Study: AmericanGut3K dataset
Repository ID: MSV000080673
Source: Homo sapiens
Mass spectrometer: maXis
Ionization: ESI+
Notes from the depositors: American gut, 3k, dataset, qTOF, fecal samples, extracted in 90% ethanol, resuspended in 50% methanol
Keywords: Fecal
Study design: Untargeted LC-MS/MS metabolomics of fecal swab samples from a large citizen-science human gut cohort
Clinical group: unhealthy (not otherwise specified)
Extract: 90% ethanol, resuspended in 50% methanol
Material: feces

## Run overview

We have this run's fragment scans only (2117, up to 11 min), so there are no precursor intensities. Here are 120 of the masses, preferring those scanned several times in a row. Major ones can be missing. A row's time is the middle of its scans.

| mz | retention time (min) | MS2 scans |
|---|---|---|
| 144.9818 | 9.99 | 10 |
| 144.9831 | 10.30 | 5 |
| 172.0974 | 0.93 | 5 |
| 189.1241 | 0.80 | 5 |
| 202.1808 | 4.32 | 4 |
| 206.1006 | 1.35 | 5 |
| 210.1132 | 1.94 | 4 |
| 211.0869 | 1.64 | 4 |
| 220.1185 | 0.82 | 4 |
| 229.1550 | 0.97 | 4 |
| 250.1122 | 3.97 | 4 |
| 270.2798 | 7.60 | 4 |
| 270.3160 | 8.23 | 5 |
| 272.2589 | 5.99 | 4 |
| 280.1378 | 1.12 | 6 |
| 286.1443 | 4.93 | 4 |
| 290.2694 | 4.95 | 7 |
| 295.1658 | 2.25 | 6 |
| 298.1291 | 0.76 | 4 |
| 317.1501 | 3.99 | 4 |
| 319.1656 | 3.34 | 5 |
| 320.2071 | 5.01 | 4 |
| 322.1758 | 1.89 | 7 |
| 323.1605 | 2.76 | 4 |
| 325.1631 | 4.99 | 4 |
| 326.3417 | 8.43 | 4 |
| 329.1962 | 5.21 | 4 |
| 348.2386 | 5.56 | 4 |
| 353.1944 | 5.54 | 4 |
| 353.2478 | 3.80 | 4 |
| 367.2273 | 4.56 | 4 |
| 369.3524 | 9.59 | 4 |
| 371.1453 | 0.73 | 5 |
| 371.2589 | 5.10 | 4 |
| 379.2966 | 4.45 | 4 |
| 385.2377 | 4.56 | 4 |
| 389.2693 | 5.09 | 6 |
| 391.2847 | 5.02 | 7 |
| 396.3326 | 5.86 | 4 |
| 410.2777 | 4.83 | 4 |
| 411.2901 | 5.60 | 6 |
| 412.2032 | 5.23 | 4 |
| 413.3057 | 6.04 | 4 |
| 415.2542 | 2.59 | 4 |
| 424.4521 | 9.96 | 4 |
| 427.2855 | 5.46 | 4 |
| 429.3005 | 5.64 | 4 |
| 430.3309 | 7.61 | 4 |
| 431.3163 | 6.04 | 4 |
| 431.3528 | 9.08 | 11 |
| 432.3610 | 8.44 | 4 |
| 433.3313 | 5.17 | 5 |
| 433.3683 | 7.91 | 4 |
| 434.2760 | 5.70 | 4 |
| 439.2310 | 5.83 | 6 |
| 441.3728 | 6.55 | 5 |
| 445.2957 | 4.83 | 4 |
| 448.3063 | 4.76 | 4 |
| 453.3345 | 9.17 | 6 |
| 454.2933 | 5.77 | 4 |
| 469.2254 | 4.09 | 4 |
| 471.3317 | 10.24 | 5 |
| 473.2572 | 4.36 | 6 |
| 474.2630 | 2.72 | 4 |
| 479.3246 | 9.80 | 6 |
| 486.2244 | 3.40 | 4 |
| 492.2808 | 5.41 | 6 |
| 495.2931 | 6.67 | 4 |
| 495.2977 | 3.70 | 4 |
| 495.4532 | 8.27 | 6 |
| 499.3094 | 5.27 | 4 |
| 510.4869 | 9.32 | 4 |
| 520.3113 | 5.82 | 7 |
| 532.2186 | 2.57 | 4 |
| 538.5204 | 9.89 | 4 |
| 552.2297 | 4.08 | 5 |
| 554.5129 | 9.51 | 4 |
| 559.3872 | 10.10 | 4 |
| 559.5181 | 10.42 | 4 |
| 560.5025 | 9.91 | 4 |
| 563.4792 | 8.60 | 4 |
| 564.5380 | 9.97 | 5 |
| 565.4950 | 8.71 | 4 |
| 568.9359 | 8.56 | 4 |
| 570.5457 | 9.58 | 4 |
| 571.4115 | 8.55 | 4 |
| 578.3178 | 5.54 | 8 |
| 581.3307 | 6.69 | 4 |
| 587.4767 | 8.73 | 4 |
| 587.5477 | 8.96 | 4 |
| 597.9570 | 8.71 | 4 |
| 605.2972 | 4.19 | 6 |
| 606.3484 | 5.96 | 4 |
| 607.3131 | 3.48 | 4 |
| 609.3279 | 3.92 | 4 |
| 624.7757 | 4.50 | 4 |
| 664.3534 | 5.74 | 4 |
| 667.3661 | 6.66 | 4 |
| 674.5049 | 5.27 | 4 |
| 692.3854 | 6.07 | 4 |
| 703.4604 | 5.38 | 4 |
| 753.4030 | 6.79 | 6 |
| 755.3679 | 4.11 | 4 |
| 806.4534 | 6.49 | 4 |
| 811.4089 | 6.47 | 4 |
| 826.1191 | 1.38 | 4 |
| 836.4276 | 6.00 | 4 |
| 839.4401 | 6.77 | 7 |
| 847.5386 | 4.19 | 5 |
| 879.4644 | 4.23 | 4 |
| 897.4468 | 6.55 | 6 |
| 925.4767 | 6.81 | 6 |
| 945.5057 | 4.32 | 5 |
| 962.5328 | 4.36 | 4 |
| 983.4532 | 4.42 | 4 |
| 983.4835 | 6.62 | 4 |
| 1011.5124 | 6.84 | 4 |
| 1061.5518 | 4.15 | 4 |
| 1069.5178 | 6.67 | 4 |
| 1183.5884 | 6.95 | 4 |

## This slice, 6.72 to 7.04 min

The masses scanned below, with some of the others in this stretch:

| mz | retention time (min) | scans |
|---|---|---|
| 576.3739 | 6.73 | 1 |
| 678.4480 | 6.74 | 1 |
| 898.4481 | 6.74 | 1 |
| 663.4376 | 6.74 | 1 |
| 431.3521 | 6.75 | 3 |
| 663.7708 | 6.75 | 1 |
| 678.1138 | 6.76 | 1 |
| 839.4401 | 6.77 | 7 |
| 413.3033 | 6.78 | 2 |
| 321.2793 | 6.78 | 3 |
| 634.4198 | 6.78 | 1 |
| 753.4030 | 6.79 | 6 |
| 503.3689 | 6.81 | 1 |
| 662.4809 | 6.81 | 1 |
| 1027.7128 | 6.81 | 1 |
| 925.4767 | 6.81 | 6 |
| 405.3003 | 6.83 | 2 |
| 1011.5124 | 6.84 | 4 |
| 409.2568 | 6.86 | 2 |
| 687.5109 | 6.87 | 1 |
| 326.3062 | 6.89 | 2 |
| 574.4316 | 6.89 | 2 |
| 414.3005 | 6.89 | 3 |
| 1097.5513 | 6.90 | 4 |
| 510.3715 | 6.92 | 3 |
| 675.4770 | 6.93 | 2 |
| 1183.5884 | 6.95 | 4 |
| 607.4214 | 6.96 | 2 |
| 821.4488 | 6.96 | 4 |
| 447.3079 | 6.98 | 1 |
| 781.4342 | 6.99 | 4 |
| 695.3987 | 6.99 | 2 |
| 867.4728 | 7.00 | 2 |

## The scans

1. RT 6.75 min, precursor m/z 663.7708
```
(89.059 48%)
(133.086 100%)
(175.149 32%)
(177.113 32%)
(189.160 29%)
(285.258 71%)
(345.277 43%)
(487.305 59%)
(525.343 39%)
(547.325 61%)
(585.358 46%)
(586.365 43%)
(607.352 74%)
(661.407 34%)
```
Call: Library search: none. No formula scored well. Small ions: 89.059 C4H9O2+.

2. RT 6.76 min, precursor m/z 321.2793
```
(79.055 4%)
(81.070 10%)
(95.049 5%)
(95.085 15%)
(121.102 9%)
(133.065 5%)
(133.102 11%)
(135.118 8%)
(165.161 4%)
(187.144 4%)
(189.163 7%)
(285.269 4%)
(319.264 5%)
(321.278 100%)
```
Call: Composition C21H37O2+; not identified further.
Peak assignments: 321.278 = C21H37O2+ precursor; 189.163 = C14H21+; 133.065 = C9H9O+; 121.102 = C9H13+; 95.085 = C7H11+; 95.049 = C6H7O+; 81.070 = C6H9+
Chance of each structure for C21H36O2 [M+H]+: pregnanediol, CC(O)C1CCC2C3CCC4CC(O)CCC4(C)C3CCC12C, p=35%; CC(O)C1CCC2C3CCC4CC(C)(O)CCC4C3CCC12C, p=10%; CCC12CCC(O)CC1CCC1C3CCC(OC)C3(C)CCC12, p=9%; something else, p=46%

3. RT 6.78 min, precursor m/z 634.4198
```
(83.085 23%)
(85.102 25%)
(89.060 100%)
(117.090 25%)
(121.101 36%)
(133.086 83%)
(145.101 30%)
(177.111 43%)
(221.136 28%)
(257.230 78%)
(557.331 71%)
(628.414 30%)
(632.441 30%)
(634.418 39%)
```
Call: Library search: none. No formula scored well. Small ions: 145.101 C11H13+, 121.101 C9H13+, 89.060 C4H9O2+, 85.102 C6H13+, 83.085 C6H11+.

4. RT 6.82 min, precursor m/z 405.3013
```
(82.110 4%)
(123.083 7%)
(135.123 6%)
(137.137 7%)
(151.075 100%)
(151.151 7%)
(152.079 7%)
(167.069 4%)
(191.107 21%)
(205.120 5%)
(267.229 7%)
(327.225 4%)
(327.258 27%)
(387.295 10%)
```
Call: [M+H]+ of C25H40O4; a weak lead is 11'-Carboxy-gamma-chromanol, Cc1c(O)cc2c(c1C)OC(C)(CCCC(C)CCCC(C)CCC(=O)O)CC2 or something close to it.
Peak assignments: 191.107 = C12H15O2+; 167.069 = C9H11O3+; 151.075 = C9H11O2+

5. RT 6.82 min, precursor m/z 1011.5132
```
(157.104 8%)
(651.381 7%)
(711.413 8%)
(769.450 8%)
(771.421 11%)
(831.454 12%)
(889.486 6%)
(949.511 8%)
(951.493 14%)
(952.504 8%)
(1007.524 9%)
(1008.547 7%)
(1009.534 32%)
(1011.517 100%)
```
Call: Tentative composition C49H80NaO20+.
Peak assignments: 1011.517 = C49H80NaO20+ precursor; 949.511 = C48H78NaO17+ (CH2O3 lost); 889.486 = C46H74NaO15+; 771.421 = C32H67O20+

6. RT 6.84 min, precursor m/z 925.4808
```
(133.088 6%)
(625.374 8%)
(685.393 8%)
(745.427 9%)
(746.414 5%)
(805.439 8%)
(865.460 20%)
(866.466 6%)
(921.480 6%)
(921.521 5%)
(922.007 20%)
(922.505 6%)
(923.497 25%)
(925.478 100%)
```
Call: Tentative composition C45H74NaO18+. A better scan would help confirm this.
Peak assignments: 925.478 = C45H74NaO18+ precursor; 865.460 = C45H69O16+; 805.439 = C43H65O14+

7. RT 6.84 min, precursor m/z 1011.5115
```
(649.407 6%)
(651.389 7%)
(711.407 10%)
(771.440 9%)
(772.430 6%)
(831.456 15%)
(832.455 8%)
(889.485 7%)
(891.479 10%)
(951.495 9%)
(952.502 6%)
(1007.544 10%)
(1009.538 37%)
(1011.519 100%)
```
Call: Tentative composition C49H80NaO20+. A better scan would help confirm this.
Peak assignments: 1011.519 = C49H80NaO20+ precursor; 889.485 = C46H74NaO15+; 832.455 = C43H69NaO14+•; 772.430 = C41H65NaO12+•; 771.440 = C36H67O17+; 711.407 = C39H60NaO10+; 649.407 = C38H58NaO7+

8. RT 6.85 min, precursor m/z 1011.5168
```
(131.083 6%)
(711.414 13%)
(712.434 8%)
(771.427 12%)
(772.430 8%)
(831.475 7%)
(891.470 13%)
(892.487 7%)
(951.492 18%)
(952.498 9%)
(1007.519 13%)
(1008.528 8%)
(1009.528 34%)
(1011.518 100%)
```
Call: Tentative composition C49H80NaO20+. A better scan would help confirm this.
Peak assignments: 1011.518 = C49H80NaO20+ precursor; 772.430 = C41H65NaO12+•; 771.427 = C41H64NaO12+

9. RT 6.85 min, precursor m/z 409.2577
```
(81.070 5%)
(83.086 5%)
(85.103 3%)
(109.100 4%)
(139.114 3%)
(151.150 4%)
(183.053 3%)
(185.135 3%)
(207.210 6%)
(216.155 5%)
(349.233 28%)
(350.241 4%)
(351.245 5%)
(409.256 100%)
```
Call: Tentative composition C23H37O6+.

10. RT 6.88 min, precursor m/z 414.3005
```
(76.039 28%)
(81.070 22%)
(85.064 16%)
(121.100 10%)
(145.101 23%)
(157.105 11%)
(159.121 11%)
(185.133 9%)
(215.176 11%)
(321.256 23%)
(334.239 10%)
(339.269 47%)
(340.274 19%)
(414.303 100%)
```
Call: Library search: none. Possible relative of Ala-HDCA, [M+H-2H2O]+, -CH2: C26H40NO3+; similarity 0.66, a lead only. Tentative formulas, best first: C26H40NO3+, score 0.78. Assuming C26H40NO3+: fragments: 339.269 C24H35O+, 334.239 C20H32NO3+, 321.256 C24H33+, 185.133 C14H17+, 145.101 C11H13+, 121.100 C9H13+, 85.064 C5H9O+, 81.070 C6H9+, 76.039 C2H6NO2+. Neutral losses: C2H5NO2 to 339.269.

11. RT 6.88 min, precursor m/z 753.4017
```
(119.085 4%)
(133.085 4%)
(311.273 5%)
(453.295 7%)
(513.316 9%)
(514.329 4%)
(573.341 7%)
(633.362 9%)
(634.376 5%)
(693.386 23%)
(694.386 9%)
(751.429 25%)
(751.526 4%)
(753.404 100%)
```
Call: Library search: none. No formula scored well. Small ions: 119.085 C9H11+.

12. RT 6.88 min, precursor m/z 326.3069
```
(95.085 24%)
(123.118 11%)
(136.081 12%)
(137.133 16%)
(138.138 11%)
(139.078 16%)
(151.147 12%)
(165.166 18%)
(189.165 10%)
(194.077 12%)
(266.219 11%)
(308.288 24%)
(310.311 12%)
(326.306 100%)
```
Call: Tentative composition C20H40NO2+.

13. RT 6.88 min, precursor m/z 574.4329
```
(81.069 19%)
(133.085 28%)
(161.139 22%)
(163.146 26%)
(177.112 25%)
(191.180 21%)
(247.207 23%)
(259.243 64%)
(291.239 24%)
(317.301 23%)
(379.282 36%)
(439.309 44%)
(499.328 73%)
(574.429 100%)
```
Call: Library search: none. No formula scored well. Small ions: 161.139 C6H17N4O+, 81.069 C6H9+.

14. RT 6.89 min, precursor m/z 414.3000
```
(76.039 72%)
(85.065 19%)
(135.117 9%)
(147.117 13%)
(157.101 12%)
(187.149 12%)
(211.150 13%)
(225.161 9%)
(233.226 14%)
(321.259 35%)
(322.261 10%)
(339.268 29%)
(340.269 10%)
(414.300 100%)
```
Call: Composition C26H40NO3+; not identified further. Class: Steroids and steroid derivatives.
Peak assignments: 414.300 = C26H40NO3+ precursor; 339.268 = C24H35O+ (C2H5NO2 lost); 321.259 = C24H33+ (C2H7NO3 lost); 233.226 = C17H29+; 157.101 = C12H13+; 147.117 = C11H15+; 135.117 = C10H15+; 85.065 = C5H9O+; 76.039 = C2H6NO2+
Chance of each structure: CC(CCC(=O)NCC(=O)O)C1CCC2C3CC=C4CC(O)CCC4(C)C3CCC12C as [M+H-H2O]+, p=17%; Glycohyodeoxycholic acid, CC(CCC(=O)NCC(=O)O)C1CCC2C3CC(O)C4CC(O)CCC4(C)C3CCC12C as [M+H-2H2O]+, p=9%; Glycoursodeoxycholic acid, CC(CCC(=O)NCC(=O)O)C1CCC2C3C(O)CC4CC(O)CCC4(C)C3CCC12C as [M+H-2H2O]+, p=6%; glycodeoxycholic acid, CC(CCC(=O)NCC(=O)O)C1CCC2C3CCC4CC(O)CCC4(C)C3CC(O)C12C as [M+H-2H2O]+, p=4%; something else, p=64%

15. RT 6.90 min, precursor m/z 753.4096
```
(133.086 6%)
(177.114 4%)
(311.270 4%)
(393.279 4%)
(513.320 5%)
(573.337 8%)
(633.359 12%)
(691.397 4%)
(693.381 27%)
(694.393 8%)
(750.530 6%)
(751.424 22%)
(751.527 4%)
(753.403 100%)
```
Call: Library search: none. No formula scored well.

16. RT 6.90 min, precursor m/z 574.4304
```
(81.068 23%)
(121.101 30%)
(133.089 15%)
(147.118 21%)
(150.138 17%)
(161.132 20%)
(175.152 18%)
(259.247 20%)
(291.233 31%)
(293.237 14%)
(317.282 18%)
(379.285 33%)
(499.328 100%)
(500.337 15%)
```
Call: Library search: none. No formula scored well. Small ions: 161.132 C12H17+, 121.101 C9H13+.

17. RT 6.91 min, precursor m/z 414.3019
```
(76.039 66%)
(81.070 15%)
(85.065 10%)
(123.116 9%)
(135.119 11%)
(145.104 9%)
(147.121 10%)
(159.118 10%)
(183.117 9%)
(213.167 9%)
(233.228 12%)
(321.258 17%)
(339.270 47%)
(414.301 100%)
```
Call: Composition C26H40NO3+; not identified further. A better scan would help confirm this.

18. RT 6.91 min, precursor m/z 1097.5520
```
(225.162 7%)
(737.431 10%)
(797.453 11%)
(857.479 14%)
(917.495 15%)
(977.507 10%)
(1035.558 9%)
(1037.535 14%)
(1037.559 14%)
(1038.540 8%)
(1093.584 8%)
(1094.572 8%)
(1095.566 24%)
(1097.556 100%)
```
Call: Tentative composition C53H86NaO22+. A better scan would help confirm this.
Peak assignments: 1097.556 = C53H86NaO22+ precursor; 1037.535 = C53H81O20+

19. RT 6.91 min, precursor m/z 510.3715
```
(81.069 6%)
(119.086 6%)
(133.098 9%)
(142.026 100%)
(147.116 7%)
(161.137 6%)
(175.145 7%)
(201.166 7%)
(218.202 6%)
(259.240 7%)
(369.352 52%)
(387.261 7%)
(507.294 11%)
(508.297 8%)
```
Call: [M+H]+ of C29H52NO4P; a weak lead is CC(C)CCCC(C)C1CCC2C3CC=C4CC(OP(=O)(O)OCCN)CCC4(C)C3CCC12C or something close to it. Class: Steroids and steroid derivatives.
Peak assignments: 369.352 = C27H45+; 259.240 = C19H31+; 147.116 = C11H15+; 142.026 = C2H9NO4P+; 119.086 = C9H11+; 81.069 = C6H9+
Chance of each structure for C29H52NO4P [M+H]+: CC(C)CCCC(C)C1CCC2C3CC=C4CC(OP(=O)(O)OCCN)CCC4(C)C3CCC12C, p=43%; something else, p=57%

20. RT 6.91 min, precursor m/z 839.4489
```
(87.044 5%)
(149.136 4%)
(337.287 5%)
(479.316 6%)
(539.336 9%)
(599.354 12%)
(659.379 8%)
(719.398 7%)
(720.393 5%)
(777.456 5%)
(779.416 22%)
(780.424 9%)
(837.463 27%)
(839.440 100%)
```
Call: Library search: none. No formula scored well. Small ions: 87.044 C4H7O2+.

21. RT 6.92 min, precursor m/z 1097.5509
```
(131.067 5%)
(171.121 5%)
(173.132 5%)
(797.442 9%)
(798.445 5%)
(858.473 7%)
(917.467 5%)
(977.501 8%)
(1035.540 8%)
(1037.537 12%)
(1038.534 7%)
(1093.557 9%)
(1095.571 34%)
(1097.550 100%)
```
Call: Tentative composition C53H86NaO22+. A better scan would help confirm this.

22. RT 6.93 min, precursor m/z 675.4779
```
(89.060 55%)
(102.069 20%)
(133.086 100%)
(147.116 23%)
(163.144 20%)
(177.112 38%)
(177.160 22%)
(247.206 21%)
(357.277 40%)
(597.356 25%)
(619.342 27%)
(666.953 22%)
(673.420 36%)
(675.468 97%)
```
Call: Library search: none. Tentative formulas, best first: C38H68NaO8+, score 0.09. Small ions: 89.060 C4H9O2+.

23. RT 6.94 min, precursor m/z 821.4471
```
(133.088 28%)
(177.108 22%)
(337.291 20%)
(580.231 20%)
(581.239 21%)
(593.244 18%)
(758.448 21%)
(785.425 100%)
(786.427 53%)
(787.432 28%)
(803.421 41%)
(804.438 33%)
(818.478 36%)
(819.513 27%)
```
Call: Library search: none. No formula scored well. Neutral losses: 2 H2O to 785.425.

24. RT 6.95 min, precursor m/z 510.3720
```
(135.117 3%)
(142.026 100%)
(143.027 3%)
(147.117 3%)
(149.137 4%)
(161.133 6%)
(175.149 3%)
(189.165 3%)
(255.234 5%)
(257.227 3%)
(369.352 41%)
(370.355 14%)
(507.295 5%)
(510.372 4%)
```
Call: [M+H]+ of C29H52NO4P; probably CC(C)CCCC(C)C1CCC2C3CC=C4CC(OP(=O)(O)OCCN)CCC4(C)C3CCC12C or a near isomer.
Peak assignments: 510.372 = C29H53NO4P+ precursor; 369.352 = C27H45+; 161.133 = C12H17+; 142.026 = C2H9NO4P+
Chance of each structure for C29H52NO4P [M+H]+: CC(C)CCCC(C)C1CCC2C3CC=C4CC(OP(=O)(O)OCCN)CCC4(C)C3CCC12C, p=35%; something else, p=65%

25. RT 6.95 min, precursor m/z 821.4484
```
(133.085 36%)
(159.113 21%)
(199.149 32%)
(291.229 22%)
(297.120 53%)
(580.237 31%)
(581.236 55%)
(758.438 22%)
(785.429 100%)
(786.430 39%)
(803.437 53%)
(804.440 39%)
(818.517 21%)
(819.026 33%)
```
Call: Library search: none. No formula scored well. Neutral losses: H2O to 803.437, 2 H2O to 785.429.

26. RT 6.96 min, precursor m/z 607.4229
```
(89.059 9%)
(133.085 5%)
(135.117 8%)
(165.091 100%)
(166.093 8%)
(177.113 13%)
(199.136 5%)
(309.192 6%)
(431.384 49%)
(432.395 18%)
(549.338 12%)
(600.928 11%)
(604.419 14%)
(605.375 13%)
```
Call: Tentative composition C35H59O8+. A better scan would help confirm this.
Peak assignments: 549.338 = C31H49O8+ (C4H10 lost); 432.395 = C29H52O2+•; 165.091 = C10H13O2+; 135.117 = C10H15+

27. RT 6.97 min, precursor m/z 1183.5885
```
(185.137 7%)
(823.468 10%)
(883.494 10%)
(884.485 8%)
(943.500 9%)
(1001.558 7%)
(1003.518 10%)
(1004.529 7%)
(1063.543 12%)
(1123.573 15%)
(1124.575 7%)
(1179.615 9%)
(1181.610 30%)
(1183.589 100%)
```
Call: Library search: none. No formula scored well.

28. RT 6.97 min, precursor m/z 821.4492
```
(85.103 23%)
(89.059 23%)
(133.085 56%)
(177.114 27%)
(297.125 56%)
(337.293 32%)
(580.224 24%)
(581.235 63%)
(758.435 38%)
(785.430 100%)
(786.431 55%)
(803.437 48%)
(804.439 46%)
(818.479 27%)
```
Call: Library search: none. No formula scored well. Neutral losses: H2O to 803.437, 2 H2O to 785.430. Small ions: 89.059 C4H9O2+.

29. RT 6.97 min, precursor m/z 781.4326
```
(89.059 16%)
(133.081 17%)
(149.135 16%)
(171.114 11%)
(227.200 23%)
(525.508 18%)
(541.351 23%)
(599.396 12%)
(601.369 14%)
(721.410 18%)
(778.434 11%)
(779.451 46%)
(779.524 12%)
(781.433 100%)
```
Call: Tentative composition C39H66NaO14+. A better scan would help confirm this.

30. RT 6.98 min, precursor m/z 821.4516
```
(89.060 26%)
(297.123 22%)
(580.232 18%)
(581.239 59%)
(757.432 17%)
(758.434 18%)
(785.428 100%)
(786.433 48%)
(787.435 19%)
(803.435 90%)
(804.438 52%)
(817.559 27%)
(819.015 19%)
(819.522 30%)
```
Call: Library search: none. No formula scored well. Neutral losses: 2 H2O to 785.428, CH2O2 + H2O to 757.432. Small ions: 89.060 C4H9O2+.

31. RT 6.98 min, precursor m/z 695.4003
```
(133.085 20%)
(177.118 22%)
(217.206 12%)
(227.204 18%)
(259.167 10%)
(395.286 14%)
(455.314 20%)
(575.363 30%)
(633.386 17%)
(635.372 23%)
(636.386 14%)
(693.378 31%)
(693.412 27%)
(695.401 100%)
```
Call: Tentative composition C35H60NaO12+. A better scan would help confirm this.

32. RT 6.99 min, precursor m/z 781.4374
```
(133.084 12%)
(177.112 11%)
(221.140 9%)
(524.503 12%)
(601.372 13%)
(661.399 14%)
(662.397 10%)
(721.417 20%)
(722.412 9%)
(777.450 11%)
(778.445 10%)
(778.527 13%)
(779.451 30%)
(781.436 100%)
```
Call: Tentative composition C39H66NaO14+. A better scan would help confirm this.

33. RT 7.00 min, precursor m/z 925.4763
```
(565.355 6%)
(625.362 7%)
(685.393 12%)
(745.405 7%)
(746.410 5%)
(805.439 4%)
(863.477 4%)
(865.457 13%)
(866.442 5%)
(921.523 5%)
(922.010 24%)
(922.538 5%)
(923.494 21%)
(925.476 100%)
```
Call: Tentative composition C45H74NaO18+. A better scan would help confirm this.

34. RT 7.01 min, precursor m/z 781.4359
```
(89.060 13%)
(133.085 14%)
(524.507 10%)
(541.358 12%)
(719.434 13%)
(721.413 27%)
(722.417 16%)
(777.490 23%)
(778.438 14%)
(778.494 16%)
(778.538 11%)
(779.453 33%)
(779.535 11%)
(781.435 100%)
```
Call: Tentative composition C39H66NaO14+. A better scan would help confirm this.

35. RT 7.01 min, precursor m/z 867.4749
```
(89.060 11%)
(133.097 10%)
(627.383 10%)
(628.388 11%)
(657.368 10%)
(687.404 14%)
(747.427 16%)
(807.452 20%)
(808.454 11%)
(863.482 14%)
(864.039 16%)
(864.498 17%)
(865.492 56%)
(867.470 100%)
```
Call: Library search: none. No formula scored well. Neutral losses: C2H4O2 to 807.452. Small ions: 89.060 C4H9O2+.

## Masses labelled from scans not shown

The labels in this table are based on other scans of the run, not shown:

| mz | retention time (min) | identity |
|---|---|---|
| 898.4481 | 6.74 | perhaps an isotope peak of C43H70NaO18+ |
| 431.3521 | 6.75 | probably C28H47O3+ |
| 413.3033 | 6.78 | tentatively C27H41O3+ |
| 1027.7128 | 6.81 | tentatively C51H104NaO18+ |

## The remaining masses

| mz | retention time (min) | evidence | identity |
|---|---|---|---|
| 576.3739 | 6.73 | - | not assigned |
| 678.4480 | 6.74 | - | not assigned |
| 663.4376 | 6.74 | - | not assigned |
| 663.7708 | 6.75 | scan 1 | not assigned |
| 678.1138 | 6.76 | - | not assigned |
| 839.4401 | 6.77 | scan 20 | not assigned |
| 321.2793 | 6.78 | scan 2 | C21H37O2+ |
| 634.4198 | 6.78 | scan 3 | not assigned |
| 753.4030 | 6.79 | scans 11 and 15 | not assigned |
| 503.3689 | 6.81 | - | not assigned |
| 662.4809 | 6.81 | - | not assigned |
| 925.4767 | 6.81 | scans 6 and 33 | tentatively C45H74NaO18+ |
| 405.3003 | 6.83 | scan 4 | tentatively 11'-Carboxy-gamma-chromanol or an isomer, C25H40O4 [M+H]+ |
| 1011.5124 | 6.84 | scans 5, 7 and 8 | tentatively C49H80NaO20+ |
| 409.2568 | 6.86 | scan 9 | tentatively C23H37O6+ |
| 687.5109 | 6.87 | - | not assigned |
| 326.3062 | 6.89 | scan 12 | tentatively C20H40NO2+ |
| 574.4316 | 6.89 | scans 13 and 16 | not assigned |
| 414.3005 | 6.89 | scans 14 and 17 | C26H40NO3+ |
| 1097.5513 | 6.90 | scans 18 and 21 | tentatively C53H86NaO22+ |
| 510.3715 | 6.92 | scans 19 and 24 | likely CC(C)CCCC(C)C1CCC2C3CC=C4CC(OP(=O)(O)OCCN)CCC4(C)C3CCC12C or an isomer, C29H52NO4P [M+H]+ |
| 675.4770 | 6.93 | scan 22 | not assigned |
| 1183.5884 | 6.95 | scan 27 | not assigned |
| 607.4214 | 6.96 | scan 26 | tentatively C35H59O8+ |
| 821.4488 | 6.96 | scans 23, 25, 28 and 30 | not assigned |
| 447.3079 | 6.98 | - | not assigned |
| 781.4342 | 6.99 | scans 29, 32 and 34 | tentatively C39H66NaO14+ |
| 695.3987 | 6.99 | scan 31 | tentatively C35H60NaO12+ |
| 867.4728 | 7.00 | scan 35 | not assigned |